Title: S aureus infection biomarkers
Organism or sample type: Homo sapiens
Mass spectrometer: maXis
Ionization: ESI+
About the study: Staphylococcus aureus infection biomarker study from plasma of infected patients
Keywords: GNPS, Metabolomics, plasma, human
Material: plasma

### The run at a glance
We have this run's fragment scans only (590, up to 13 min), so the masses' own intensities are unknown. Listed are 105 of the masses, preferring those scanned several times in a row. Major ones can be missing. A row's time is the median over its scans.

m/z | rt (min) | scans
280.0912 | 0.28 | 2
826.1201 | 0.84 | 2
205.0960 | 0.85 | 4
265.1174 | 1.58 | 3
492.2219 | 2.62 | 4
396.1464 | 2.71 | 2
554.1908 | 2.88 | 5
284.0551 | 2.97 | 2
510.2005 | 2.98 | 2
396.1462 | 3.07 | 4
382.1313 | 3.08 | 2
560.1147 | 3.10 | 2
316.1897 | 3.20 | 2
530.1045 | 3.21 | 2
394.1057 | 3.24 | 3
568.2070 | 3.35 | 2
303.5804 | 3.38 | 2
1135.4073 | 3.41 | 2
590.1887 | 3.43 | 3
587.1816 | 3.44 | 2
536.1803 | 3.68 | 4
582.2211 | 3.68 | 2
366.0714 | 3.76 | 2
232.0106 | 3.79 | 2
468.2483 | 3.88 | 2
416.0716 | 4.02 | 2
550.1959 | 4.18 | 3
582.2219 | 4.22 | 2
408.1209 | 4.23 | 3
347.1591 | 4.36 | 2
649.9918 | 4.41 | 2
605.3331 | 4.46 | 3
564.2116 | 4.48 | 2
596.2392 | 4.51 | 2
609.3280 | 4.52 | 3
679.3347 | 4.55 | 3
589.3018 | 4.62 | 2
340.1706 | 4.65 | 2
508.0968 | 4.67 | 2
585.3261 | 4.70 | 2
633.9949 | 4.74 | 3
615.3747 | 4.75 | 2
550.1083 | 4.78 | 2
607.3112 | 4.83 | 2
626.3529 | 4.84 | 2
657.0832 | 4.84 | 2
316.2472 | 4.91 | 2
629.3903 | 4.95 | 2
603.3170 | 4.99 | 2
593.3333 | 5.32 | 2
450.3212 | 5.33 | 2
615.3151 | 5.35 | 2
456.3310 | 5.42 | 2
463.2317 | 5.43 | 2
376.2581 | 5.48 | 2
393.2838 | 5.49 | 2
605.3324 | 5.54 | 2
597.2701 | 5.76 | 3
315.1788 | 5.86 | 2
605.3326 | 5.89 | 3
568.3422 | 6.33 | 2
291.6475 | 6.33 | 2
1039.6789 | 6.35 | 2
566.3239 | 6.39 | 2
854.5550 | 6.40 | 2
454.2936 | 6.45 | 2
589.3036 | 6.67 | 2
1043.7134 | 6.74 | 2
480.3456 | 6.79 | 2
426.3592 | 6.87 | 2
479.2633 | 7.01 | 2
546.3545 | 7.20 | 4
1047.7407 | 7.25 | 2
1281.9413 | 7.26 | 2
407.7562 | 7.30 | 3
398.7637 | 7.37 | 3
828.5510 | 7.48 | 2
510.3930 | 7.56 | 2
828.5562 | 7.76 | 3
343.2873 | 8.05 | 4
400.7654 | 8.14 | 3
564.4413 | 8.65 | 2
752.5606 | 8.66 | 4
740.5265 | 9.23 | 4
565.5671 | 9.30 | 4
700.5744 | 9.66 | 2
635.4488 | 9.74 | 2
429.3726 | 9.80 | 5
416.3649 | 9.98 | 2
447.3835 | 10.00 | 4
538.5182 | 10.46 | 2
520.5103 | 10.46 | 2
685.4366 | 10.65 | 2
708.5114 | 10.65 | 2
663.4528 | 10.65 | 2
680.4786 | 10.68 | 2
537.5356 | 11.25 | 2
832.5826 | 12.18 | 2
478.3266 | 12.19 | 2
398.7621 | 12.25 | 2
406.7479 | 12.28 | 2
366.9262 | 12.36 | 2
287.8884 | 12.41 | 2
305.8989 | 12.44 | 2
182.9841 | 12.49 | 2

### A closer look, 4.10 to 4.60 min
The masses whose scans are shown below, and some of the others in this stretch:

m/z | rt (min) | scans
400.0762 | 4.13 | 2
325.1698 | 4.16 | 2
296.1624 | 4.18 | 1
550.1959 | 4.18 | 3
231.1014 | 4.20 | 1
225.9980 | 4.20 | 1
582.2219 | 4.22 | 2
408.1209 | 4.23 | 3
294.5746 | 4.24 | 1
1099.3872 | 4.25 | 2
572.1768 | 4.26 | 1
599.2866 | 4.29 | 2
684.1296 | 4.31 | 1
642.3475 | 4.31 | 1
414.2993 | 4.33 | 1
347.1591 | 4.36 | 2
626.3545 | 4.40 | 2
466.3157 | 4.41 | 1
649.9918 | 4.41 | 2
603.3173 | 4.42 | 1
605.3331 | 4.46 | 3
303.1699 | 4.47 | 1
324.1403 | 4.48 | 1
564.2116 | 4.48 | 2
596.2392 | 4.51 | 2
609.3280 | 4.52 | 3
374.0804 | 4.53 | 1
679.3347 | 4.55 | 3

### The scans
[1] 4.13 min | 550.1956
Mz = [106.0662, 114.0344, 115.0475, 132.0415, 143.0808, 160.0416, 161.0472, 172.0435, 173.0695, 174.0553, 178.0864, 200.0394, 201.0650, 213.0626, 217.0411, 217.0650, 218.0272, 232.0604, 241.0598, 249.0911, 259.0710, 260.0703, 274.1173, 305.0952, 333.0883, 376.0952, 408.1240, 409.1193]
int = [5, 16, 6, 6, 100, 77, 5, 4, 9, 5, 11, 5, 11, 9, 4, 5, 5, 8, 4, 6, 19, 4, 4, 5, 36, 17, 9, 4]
Tentatively CCN1CCN(C(=O)NC(C(=O)NC(C(=O)OC)C2NC(C(=O)O)C(C)(C)S2)c2ccccc2)C(=O)C1=O or a related isomer (C24H31N5O8S, [M+H]+). Estimated probability 0.63. Class: Carboxylic acids and derivatives.
Peak formulas, by exact mass: 143.0808 C6H11N2O2+; 160.0416 C6H10NO2S+; 173.0695 C10H9N2O+; 174.0553 C10H8NO2+; 178.0864 C10H12NO2+

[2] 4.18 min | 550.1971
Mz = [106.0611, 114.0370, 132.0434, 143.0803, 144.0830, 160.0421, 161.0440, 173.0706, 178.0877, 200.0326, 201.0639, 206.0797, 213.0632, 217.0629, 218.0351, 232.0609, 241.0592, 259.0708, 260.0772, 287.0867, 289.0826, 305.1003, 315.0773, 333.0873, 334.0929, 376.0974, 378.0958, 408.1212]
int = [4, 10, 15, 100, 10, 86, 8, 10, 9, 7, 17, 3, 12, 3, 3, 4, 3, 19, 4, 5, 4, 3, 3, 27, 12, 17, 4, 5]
Tentatively CCN1CCN(C(=O)NC(C(=O)NC(C(=O)OC)C2NC(C(=O)O)C(C)(C)S2)c2ccccc2)C(=O)C1=O or a related isomer (C24H31N5O8S, [M+H]+). Estimated probability 0.63.
Peak formulas, by exact mass: 114.0370 C5H8NS+; 132.0434 C8H6NO+; 143.0803 C6H11N2O2+; 160.0421 C6H10NO2S+; 173.0706 C10H9N2O+; 178.0877 C7H16NO2S+

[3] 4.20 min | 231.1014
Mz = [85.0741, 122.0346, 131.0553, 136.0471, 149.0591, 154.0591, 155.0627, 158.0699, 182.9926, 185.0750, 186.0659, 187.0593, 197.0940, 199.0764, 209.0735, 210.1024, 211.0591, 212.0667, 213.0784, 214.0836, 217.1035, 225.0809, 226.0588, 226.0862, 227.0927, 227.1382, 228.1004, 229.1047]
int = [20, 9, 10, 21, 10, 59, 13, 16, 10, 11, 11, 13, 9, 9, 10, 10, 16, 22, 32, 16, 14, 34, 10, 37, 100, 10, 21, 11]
Tentative composition C12H16NaO3+. This ion alone may not settle the call. Some main peaks are unassigned, so the spectrum may be mixed.

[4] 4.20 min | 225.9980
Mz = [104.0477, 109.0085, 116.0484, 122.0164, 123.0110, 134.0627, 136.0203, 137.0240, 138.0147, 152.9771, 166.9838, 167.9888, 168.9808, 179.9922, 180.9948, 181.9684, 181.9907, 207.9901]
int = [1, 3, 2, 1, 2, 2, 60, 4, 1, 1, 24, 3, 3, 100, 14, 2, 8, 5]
[M+H]+ of C9H7NO2S2, probably 2-(1,3-benzothiazol-2-ylsulfanyl)acetic acid, O=C(O)CSc1nc2ccccc2s1. Estimated probability 0.74. Class: Benzothiazoles.
Peak formulas, by exact mass: 136.0203 C7H6NS+ (piece *c1nc2ccccc2s1); 179.9922 C8H6NS2+ (CH2O2 lost)
Chance of each structure for C9H7NO2S2 [M+H]+: 2-(1,3-benzothiazol-2-ylsulfanyl)acetic acid, O=C(O)CSc1nc2ccccc2s1 74%; not listed 26%

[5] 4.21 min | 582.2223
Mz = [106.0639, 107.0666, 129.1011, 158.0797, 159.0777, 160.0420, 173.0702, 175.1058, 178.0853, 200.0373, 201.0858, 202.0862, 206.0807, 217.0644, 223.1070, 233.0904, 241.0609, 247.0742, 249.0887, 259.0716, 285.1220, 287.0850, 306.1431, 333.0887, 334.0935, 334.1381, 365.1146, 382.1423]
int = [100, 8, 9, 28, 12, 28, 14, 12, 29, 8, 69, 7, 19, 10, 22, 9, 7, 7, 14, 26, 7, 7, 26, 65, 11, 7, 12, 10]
Tentative composition C25H36N5O9S+. Estimated probability 0.69.
Peak formulas, by exact mass: 106.0639 C7H8N+; 129.1011 C6H13N2O+; 158.0797 C7H12NO3+; 160.0420 C6H10NO2S+; 173.0702 C10H9N2O+; 175.1058 C7H15N2O3+; 178.0853 C10H12NO2+; 201.0858 C8H13N2O4+; 206.0807 C11H12NO3+; 223.1070 C11H15N2O3+; 233.0904 C12H13N2O3+

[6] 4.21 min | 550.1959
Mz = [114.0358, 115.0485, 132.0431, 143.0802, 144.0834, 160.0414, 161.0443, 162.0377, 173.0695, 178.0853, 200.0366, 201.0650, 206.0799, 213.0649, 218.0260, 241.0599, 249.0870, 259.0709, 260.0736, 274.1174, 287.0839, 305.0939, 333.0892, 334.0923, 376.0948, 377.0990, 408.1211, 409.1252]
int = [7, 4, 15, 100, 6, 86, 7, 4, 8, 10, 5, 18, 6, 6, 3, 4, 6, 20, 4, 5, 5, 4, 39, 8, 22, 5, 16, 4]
Tentatively CCN1CCN(C(=O)NC(C(=O)NC(C(=O)OC)C2NC(C(=O)O)C(C)(C)S2)c2ccccc2)C(=O)C1=O or a related isomer (C24H31N5O8S, [M+H]+). Estimated probability 0.64.
Peak formulas, by exact mass: 114.0358 C5H8NS+; 132.0431 C8H6NO+; 143.0802 C6H11N2O2+; 160.0414 C6H10NO2S+; 173.0695 C10H9N2O+; 178.0853 C10H12NO2+; 200.0366 C8H10NO3S+; 206.0799 C11H12NO3+

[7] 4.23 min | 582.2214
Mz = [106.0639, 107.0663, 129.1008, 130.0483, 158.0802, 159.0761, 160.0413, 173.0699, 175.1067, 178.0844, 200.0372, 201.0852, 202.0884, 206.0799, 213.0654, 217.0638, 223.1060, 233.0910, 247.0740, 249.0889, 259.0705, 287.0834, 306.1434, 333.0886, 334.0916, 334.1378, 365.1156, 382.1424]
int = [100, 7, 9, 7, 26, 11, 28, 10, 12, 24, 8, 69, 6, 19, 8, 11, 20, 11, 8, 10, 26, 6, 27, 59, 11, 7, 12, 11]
Tentative composition C25H36N5O9S+. Estimated probability 0.69.
Peak formulas, by exact mass: 106.0639 C7H8N+; 129.1008 C6H13N2O+; 130.0483 C5H8NO3+; 158.0802 C7H12NO3+; 159.0761 C6H11N2O3+; 160.0413 C6H10NO2S+; 173.0699 C10H9N2O+; 175.1067 C7H15N2O3+; 178.0844 C10H12NO2+; 201.0852 C8H13N2O4+; 206.0799 C11H12NO3+; 223.1060 C11H15N2O3+; 233.0910 C12H13N2O3+

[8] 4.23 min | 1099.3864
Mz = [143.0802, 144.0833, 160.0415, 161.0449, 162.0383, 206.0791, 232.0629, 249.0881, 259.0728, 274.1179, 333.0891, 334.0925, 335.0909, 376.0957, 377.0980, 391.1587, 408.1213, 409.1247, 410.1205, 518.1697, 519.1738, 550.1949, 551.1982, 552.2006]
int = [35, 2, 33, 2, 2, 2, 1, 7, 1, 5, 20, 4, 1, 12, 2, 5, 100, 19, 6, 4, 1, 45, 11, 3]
Comes out with scan 1, and the two masses fit one molecule, C24H31N5O8S, as [M+H]+ there and [2M+H]+ here. That would make the ion C48H63N10O16S2+.
Peak formulas, by exact mass: 143.0802 C6H11N2O2+; 160.0415 C6H10NO2S+

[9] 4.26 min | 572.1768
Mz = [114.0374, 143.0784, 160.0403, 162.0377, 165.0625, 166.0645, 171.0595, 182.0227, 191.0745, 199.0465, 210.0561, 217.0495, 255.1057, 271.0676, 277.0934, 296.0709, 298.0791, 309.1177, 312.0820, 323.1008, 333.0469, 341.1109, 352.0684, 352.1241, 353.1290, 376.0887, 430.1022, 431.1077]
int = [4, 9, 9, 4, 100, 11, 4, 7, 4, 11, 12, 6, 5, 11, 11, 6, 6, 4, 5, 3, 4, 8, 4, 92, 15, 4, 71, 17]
Elutes with scan 1, and the two masses fit one molecule, C24H31N5O8S, as [M+H]+ there and [M+Na]+ here. Tentatively CCN1CCN(C(=O)NC(C(=O)NC(C(=O)OC)C2NC(C(=O)O)C(C)(C)S2)c2ccccc2)C(=O)C1=O or a related isomer (C24H31N5O8S, [M+Na]+). Estimated probability 0.55.
Peak formulas, by exact mass: 143.0784 C4H12N2NaO2+

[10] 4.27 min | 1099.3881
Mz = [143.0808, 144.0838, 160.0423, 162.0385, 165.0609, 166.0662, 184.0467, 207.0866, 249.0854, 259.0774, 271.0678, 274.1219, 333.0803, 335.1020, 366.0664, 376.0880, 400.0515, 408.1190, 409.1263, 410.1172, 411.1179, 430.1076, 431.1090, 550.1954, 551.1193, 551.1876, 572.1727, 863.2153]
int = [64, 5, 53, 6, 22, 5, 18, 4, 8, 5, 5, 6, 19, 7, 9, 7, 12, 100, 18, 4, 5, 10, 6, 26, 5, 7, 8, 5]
Elutes with scan 1, and the two masses fit one molecule, C24H31N5O8S, as [M+H]+ there and [2M+H]+ here. So this ion is probably C48H63N10O16S2+.
Peak formulas, by exact mass: 143.0808 C6H11N2O2+; 160.0423 C6H10NO2S+

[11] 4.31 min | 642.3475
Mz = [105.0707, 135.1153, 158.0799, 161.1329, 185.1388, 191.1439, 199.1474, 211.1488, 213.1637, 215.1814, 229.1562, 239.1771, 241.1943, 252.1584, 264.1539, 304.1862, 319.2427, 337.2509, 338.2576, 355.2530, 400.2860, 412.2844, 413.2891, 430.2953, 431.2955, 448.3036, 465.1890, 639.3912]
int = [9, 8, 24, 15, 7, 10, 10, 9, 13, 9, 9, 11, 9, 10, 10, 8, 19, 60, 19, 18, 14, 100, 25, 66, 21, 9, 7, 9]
Tentatively CC(CCC(=O)NCC(=O)O)C1CCC2C3C(O)CC4CC(OC5OC(C(=O)O)C(O)C(O)C5O)CCC4(C)C3CC(O)C12C or a related isomer (C32H51NO12, [M+H]+). Estimated probability 0.51. Class: Steroids and steroid derivatives.
Peak formulas, by exact mass: 105.0707 C8H9+; 135.1153 C10H15+; 158.0799 C7H12NO3+; 161.1329 C12H17+; 191.1439 C13H19O+; 199.1474 C15H19+; 211.1488 C16H19+; 213.1637 C16H21+; 229.1562 C16H21O+; 239.1771 C18H23+; 241.1943 C18H25+; 252.1584 C14H22NO3+; 337.2509 C24H33O+; 400.2860 C25H38NO3+; 430.2953 C26H40NO4+; 448.3036 C26H42NO5+; 465.1890 C20H33O12+

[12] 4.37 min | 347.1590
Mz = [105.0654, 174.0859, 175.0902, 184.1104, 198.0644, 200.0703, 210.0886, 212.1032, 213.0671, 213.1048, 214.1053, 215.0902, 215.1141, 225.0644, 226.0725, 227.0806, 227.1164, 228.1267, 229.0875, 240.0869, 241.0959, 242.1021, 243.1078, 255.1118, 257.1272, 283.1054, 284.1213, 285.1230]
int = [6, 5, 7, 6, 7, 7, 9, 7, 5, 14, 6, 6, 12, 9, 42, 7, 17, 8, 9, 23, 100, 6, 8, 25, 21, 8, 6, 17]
Tentative composition C18H23N2O5+. Estimated probability 0.52.
Peak formulas, by exact mass: 105.0654 C3H9N2O2+; 184.1104 C13H14N+; 200.0703 C12H10NO2+; 210.0886 C14H12NO+; 215.0902 C10H15O5+; 227.0806 C13H11N2O2+; 227.1164 C14H15N2O+; 240.0869 C11H14NO5+; 241.0959 C14H13N2O2+; 255.1118 C15H15N2O2+ (C3H8O3 lost); 257.1272 C15H17N2O2+ (C3H6O3 lost); 283.1054 C16H15N2O3+; 285.1230 C16H17N2O3+ (C2H6O2 lost)

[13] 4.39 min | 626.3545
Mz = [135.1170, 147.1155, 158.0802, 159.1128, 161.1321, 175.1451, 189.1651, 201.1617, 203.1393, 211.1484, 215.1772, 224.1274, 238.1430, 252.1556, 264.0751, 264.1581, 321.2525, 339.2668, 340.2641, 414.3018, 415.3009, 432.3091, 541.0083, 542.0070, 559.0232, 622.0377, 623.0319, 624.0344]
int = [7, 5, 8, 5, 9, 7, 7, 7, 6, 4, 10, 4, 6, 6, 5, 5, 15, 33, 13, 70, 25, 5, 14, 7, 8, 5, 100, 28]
Likely formula C32H51NO11 ([M+H]+, ion C32H52NO11+). Estimated probability 0.84. Class: Steroids and steroid derivatives.
Peak formulas, by exact mass: 135.1170 C10H15+; 147.1155 C11H15+; 158.0802 C7H12NO3+; 161.1321 C12H17+; 189.1651 C14H21+; 201.1617 C15H21+; 211.1484 C16H19+; 215.1772 C16H23+; 224.1274 C12H18NO3+; 238.1430 C13H20NO3+; 264.1581 C15H22NO3+; 321.2525 C24H33+; 339.2668 C24H35O+; 340.2641 C23H34NO+; 414.3018 C26H40NO3+; 432.3091 C26H42NO4+
Chance of each structure for C32H51NO11 [M+H]+: Glycochenodeoxycholic acid 3-glucuronide, CC(CCC(=O)NCC(=O)O)C1CCC2C3C(O)CC4CC(OC5OC(C(=O)O)C(O)C(O)C5O)CCC4(C)C3CCC12C 32%; CC(CCC(=O)NCC(=O)O)C1CCC2C3CCC4CC(OC5OC(C(=O)O)C(O)C(O)C5O)CCC4(C)C3CC(O)C12C (in silico) 10%; not listed 58%

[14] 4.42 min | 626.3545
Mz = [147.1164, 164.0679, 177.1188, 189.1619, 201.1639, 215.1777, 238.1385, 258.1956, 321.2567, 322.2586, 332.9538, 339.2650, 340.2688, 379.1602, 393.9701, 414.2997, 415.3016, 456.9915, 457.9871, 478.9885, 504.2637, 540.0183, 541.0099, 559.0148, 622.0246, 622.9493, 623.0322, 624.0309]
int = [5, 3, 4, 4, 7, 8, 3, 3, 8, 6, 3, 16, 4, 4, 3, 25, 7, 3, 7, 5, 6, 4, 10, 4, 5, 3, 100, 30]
Likely formula C32H51NO11 ([M+H]+, ion C32H52NO11+). Some main peaks are unassigned, so the spectrum may be mixed.

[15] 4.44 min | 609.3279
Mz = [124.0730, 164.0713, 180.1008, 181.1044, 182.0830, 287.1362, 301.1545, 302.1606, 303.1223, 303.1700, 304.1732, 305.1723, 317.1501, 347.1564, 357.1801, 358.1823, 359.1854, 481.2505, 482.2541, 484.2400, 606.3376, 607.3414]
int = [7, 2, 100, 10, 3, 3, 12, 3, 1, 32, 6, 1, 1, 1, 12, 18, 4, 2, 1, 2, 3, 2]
Likely formula C33H44N4O7 ([M+H]+, ion C33H45N4O7+). Estimated probability 0.85.
Peak formulas, by exact mass: 180.1008 C10H14NO2+

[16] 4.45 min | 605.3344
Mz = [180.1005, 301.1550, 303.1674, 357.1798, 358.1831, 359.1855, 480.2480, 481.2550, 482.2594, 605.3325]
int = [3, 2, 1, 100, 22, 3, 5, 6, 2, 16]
Likely formula C34H44N4O6 ([M+H]+, ion C34H45N4O6+). Estimated probability 0.77.
Peak formulas, by exact mass: 481.2550 C29H37O6+; 605.3325 C34H45N4O6+ (precursor)
Chance of each structure for C34H44N4O6 [M+H]+: C=CC1=C(C)C(Cc2[nH]c(CC3N=C(CC4NC(=O)C(C)C4=CC)C(C)=C3CCC(=O)O)c(CCC(=O)OC)c2C)NC1=O 14%; not listed 86%

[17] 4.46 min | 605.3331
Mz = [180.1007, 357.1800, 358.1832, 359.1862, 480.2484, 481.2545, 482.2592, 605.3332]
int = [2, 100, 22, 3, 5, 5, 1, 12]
Likely formula C34H44N4O6 ([M+H]+, ion C34H45N4O6+). Estimated probability 0.79.
Peak formulas, by exact mass: 481.2545 C29H37O6+; 605.3332 C34H45N4O6+ (precursor)

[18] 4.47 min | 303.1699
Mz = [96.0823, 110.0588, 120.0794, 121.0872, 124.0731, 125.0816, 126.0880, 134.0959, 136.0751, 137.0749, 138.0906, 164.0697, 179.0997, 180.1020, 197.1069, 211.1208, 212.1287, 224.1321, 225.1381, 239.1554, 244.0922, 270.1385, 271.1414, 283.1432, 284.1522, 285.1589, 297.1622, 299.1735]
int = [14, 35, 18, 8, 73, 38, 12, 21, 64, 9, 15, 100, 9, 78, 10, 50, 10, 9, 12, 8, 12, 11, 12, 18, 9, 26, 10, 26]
Neutral losses: H2O to 285.1589, CH4O to 271.1414.

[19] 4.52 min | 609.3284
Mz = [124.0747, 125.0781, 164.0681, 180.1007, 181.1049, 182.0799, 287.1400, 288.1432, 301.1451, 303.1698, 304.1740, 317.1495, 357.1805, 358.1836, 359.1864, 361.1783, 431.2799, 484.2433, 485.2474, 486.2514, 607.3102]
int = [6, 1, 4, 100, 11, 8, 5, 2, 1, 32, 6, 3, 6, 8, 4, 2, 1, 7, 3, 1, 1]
Likely formula C33H44N4O7 ([M+H]+, ion C33H45N4O7+). Estimated probability 0.86.
Peak formulas, by exact mass: 124.0747 C7H10NO+; 180.1007 C10H14NO2+; 182.0799 C9H12NO3+; 358.1836 C17H28NO7+

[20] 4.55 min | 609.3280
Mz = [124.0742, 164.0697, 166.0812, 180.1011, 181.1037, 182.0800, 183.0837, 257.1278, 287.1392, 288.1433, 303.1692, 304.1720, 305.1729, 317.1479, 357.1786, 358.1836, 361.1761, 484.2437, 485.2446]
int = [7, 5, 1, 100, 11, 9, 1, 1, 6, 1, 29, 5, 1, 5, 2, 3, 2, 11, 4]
Likely formula C33H44N4O7 ([M+H]+, ion C33H45N4O7+). Estimated probability 0.87.
Peak formulas, by exact mass: 124.0742 C7H10NO+; 164.0697 C9H10NO2+; 180.1011 C10H14NO2+; 182.0800 C9H12NO3+; 303.1692 C17H23N2O3+; 317.1479 C17H21N2O4+

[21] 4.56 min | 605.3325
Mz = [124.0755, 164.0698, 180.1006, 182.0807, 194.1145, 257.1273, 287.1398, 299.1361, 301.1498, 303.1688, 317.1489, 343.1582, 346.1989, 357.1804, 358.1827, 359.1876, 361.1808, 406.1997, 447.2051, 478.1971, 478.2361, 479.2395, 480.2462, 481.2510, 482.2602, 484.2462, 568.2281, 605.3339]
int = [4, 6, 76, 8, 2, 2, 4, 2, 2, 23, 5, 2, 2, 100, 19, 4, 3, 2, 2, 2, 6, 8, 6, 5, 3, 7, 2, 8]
Likely formula C34H44N4O6 ([M+H]+, ion C34H45N4O6+). A better scan would help confirm this. Estimated probability 0.73.
Peak formulas, by exact mass: 164.0698 C9H10NO2+; 180.1006 C10H14NO2+; 182.0807 C9H12NO3+; 303.1688 C17H23N2O3+; 479.2395 C29H35O6+; 605.3339 C34H45N4O6+ (precursor)

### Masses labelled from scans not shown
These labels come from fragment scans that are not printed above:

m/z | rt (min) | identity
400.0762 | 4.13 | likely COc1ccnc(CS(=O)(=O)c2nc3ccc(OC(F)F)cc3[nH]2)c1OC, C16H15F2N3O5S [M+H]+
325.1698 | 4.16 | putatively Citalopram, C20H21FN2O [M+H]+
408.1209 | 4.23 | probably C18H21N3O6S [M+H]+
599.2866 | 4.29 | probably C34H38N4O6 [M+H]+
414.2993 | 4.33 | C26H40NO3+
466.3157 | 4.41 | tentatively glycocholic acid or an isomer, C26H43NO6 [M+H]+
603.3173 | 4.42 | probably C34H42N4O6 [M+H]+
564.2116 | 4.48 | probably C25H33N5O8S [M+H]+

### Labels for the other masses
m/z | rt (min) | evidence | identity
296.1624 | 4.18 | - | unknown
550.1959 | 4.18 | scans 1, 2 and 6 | tentatively CCN1CCN(C(=O)NC(C(=O)NC(C(=O)OC)C2NC(C(=O)O)C(C)(C)S2)c2ccccc2)C(=O)C1=O or an isomer, C24H31N5O8S [M+H]+
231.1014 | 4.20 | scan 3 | tentatively C12H16NaO3+ (the spectrum may be mixed)
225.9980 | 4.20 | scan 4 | likely 2-(1,3-benzothiazol-2-ylsulfanyl)acetic acid, C9H7NO2S2 [M+H]+, usually a lab contaminant
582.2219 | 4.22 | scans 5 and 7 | tentatively C25H36N5O9S+
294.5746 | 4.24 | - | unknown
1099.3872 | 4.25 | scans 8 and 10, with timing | probably [2M+H]+ of the molecule that gives 550.1959 (C24H31N5O8S)
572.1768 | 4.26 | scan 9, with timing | probably [M+Na]+ of the molecule that gives 550.1959 (C24H31N5O8S)
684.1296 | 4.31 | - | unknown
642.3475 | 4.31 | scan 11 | tentatively CC(CCC(=O)NCC(=O)O)C1CCC2C3C(O)CC4CC(OC5OC(C(=O)O)C(O)C(O)C5O)CCC4(C)C3CC(O)C12C or an isomer, C32H51NO12 [M+H]+
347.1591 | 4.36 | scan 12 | tentatively C18H23N2O5+
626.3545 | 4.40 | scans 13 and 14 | probably C32H51NO11 [M+H]+
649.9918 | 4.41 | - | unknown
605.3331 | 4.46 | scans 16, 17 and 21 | probably C34H44N4O6 [M+H]+
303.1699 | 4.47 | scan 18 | unknown
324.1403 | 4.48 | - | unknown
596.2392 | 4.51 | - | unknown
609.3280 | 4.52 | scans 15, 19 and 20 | probably C33H44N4O7 [M+H]+
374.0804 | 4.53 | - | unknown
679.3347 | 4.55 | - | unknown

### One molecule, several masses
- At 4.18 min, 3 masses probably come from one molecule, tentatively CCN1CCN(C(=O)NC(C(=O)NC(C(=O)OC)C2NC(C(=O)O)C(C)(C)S2)c2ccccc2)C(=O)C1=O or an isomer (C24H31N5O8S): 550.1959 [M+H]+, 572.1768 [M+Na]+ and 1099.3872 [2M+H]+.